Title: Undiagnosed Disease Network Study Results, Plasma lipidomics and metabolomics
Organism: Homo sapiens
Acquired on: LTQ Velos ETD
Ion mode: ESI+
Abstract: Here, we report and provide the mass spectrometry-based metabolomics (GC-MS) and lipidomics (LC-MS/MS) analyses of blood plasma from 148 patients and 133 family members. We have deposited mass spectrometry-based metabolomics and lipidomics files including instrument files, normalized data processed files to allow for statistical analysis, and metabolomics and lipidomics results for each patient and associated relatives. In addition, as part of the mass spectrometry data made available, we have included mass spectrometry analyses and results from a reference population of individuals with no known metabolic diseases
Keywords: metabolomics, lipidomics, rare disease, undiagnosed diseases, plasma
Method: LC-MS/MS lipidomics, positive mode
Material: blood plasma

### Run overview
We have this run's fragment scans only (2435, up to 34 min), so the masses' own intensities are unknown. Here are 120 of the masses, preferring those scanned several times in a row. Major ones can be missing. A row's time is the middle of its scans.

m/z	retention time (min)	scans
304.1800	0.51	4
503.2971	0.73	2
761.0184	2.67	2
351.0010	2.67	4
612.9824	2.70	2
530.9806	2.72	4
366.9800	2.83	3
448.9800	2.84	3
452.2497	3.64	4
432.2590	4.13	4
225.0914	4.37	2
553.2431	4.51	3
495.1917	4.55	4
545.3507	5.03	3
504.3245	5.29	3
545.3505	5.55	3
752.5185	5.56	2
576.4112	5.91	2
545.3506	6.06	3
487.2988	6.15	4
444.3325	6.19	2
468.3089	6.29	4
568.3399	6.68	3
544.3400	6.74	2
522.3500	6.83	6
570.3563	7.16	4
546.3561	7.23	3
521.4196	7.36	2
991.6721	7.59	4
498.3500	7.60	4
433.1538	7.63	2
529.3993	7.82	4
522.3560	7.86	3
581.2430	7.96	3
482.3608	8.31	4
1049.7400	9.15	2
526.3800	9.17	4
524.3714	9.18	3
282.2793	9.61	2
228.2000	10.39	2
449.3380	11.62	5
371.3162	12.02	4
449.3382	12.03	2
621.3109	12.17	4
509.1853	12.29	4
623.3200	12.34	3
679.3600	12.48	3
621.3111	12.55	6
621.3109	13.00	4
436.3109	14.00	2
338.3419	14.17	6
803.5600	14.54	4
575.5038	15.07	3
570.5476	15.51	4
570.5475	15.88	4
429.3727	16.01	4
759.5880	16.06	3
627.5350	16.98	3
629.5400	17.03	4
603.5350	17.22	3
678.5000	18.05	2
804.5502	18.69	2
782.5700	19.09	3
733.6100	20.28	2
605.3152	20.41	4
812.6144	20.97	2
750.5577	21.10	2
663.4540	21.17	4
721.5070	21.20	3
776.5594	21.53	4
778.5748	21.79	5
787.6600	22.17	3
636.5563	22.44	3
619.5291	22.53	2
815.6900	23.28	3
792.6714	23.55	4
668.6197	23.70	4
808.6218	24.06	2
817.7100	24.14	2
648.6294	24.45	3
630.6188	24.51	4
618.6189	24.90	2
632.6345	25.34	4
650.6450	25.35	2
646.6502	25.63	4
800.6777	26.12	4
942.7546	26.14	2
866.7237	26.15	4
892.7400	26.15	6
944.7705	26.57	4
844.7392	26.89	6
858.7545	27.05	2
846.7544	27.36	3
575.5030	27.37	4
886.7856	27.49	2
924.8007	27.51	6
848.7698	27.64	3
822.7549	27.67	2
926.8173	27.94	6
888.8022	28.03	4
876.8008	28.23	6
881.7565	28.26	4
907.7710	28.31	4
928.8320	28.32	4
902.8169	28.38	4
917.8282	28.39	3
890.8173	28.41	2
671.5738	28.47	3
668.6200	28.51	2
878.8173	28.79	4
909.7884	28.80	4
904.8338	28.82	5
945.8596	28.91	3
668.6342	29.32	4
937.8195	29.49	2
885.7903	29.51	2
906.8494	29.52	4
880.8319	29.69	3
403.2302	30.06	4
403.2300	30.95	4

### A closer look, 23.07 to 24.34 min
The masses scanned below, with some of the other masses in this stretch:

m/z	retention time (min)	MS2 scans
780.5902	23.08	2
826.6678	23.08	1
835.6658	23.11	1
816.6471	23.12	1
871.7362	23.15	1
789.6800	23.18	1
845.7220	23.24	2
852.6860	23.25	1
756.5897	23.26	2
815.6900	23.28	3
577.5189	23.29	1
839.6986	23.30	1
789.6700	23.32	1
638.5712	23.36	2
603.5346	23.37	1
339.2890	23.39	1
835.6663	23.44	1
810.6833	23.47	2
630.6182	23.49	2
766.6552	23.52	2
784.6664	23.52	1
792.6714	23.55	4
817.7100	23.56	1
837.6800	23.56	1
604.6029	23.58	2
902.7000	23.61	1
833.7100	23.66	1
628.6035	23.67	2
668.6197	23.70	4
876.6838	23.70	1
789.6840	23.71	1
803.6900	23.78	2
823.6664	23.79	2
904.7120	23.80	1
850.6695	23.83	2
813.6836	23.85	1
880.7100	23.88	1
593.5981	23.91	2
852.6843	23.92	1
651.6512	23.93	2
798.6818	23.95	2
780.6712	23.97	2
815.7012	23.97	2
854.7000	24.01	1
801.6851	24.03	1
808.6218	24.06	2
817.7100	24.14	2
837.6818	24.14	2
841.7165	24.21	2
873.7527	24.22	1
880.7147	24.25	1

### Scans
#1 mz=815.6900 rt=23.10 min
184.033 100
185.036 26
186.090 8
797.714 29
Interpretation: Ion formula probably C47H94N2O6P+. The selected precursor is its M+2 isotope peak.

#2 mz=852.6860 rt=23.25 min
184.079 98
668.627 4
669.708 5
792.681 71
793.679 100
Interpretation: Ion formula probably C50H95NO7P+. A better scan would help confirm this.

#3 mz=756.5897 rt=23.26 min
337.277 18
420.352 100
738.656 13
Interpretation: Ion formula probably C43H83NO7P+. (p = 0.82). Likely class: Glycerophospholipids.
Fragment ions: 337.277 C24H35N+•

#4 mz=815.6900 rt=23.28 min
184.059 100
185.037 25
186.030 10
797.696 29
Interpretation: Ion formula probably C47H94N2O6P+. The selected precursor is its M+2 isotope peak.

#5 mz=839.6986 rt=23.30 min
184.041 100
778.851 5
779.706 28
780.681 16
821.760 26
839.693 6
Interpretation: Ion formula probably C49H96N2O6P+. A better scan would help confirm this.

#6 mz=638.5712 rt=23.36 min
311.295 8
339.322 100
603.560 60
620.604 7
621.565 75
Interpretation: Ion formula probably C39H76NO5+. A better scan would help confirm this.

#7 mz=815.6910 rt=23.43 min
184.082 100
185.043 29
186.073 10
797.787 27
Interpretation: Ion formula probably C47H94N2O6P+. The selected precursor is its M+2 isotope peak.

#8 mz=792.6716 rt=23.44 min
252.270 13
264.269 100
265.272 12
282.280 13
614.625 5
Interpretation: Probably HexCer 42:2;O2, C48H91NO8, as [M+H-H2O]+. (p = 0.81).
Fragment ions: 614.625 C42H80NO+ | 282.280 C18H36NO+ | 264.269 C18H34N+ | 252.270 C17H34N+

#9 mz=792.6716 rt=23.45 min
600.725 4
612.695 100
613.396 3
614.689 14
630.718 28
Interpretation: Composition C48H90NO7+; not identified further. A better scan would help confirm this. Much of the strong signal is not assigned to this ion.

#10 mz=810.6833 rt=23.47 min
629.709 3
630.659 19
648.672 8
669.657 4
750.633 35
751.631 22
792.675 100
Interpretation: Ion formula probably C48H92NO8+. A better scan would help confirm this. (p = 0.78).
Fragment ions: 792.675 C48H90NO7+ loss of H2O | 751.631 C45H85NO7+•

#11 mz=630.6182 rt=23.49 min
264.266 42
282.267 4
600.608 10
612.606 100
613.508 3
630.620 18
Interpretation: Ion formula probably C42H80NO2+. (p = 0.63).
Fragment ions: 630.620 C42H80NO2+ precursor | 612.606 C42H78NO+ loss of H2O | 600.608 C41H78NO+ loss of CH2O
Possible structures for C42H79NO2 [M+H]+ (probability): 0.11 N-(3-hydroxyoctadec-4-en-2-yl)tetracosa-2,4-dienamide, CCCCCCCCCCCCCC=CC(O)C(C)NC(=O)C=CC=CCCCCCCCCCCCCCCCCCCC | 0.89 something else

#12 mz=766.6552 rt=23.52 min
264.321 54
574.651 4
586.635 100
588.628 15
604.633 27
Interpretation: Composition C46H88NO7+; not identified further. A better scan would help confirm this.

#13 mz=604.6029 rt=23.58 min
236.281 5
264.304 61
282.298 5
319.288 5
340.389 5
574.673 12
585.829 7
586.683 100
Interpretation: Composition C40H78NO2+; not identified further. A better scan would help confirm this. Much of the strong signal is not assigned to this ion.

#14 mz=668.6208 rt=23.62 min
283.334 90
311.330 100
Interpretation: Composition C41H82NO5+; not identified further. A better scan would help confirm this.

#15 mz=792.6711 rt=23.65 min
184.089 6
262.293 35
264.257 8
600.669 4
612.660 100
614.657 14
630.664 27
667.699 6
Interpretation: A weak lead: HexCer 42:2;O2, C48H91NO8, [M+H-H2O]+. A better scan would help confirm this. (p = 0.57)

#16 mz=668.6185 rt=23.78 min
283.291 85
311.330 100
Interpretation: Ion formula probably C41H82NO5+.
Fragment ions: 311.330 C21H43O+

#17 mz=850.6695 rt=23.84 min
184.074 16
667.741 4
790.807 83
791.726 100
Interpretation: Composition C50H93NO7P+; not identified further. A better scan would help confirm this. Much of the strong signal is not assigned to this ion.

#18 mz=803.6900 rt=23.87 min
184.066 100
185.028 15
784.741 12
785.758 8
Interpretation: Ion formula probably C46H94N2O6P+. The selected precursor is its M+2 isotope peak. (p = 0.55)

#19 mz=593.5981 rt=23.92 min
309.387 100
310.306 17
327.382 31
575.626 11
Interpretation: Composition C38H77N2O2+; not identified further. A better scan would help confirm this. Much of the strong signal is not assigned to this ion.

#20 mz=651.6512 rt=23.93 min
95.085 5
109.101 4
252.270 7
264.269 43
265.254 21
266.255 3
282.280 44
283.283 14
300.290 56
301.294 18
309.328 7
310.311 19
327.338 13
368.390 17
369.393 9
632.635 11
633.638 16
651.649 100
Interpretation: Reads as inorganic or metal-containing ion. A better scan would help confirm this. (p = 0.78)

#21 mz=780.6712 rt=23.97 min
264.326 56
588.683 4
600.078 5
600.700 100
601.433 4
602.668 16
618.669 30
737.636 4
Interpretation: Composition C47H90NO7+; not identified further. A better scan would help confirm this. Much of the strong signal is not assigned to this ion.

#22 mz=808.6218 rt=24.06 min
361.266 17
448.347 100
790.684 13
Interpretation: Composition C47H87NO7P+; not identified further. (p = 0.97) Likely class: Glycerophospholipids. A better scan would help confirm this.

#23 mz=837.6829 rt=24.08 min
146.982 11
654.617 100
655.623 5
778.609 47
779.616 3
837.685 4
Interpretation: Probably SM 42:1;O2, C47H95N2O6P, as [M+Na]+. (p = 0.83).
Fragment ions: 837.685 C47H95N2NaO6P+ precursor | 778.609 C44H86NNaO6P+ loss of C3H9N | 146.982 C2H5NaO4P+

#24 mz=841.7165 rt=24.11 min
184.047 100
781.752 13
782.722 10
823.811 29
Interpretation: Ion formula probably C49H98N2O6P+. A better scan would help confirm this.

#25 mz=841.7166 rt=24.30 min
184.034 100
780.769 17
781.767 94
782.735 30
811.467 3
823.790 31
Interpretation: Composition C49H98N2O6P+; not identified further. A better scan would help confirm this. Much of the strong signal is not assigned to this ion.

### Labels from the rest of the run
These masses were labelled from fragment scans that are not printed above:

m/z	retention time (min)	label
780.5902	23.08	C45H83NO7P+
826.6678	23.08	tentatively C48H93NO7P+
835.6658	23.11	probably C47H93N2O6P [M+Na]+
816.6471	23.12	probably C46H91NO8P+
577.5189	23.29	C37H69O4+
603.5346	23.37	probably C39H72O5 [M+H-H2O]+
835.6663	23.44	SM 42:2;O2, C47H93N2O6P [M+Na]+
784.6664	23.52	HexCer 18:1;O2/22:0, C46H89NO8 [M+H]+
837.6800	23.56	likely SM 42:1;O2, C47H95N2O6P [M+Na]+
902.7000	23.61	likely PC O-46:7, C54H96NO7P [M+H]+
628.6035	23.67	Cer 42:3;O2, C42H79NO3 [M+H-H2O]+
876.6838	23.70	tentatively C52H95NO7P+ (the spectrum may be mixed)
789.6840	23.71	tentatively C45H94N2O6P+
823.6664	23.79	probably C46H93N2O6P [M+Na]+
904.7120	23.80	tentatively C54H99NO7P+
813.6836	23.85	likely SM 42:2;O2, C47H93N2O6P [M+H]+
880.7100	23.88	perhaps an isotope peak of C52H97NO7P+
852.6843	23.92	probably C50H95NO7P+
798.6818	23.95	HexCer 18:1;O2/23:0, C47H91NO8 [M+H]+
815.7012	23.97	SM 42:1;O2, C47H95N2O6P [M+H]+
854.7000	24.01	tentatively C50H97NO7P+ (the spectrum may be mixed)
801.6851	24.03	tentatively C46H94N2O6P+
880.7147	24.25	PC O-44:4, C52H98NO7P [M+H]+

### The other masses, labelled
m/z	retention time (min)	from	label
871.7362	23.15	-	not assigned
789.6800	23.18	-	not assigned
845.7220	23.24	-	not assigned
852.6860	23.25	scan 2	tentatively C50H95NO7P+
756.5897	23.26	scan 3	tentatively C43H83NO7P+
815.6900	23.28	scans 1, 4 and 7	perhaps an isotope peak of C47H94N2O6P+
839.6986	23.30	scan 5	tentatively C49H96N2O6P+
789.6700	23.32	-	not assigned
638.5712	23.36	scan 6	tentatively C39H76NO5+
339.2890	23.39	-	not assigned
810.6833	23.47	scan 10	tentatively C48H92NO8+
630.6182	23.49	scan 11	tentatively C42H80NO2+
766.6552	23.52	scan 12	probably C46H88NO7+
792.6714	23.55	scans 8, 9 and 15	likely HexCer 42:2;O2, C48H91NO8 [M+H-H2O]+
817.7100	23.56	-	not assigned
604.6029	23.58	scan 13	probably C40H78NO2+ (the spectrum may be mixed)
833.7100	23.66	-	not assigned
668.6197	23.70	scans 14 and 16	probably C41H82NO5+
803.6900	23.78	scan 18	perhaps an isotope peak of C46H94N2O6P+
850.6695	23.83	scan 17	probably C50H93NO7P+ (the spectrum may be mixed)
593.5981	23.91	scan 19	probably C38H77N2O2+ (the spectrum may be mixed)
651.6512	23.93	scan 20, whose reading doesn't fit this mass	not assigned
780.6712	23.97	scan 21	probably C47H90NO7+ (the spectrum may be mixed)
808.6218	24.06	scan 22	probably C47H87NO7P+
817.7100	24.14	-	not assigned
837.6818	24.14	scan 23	likely SM 42:1;O2, C47H95N2O6P [M+Na]+
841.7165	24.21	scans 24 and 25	tentatively C49H98N2O6P+
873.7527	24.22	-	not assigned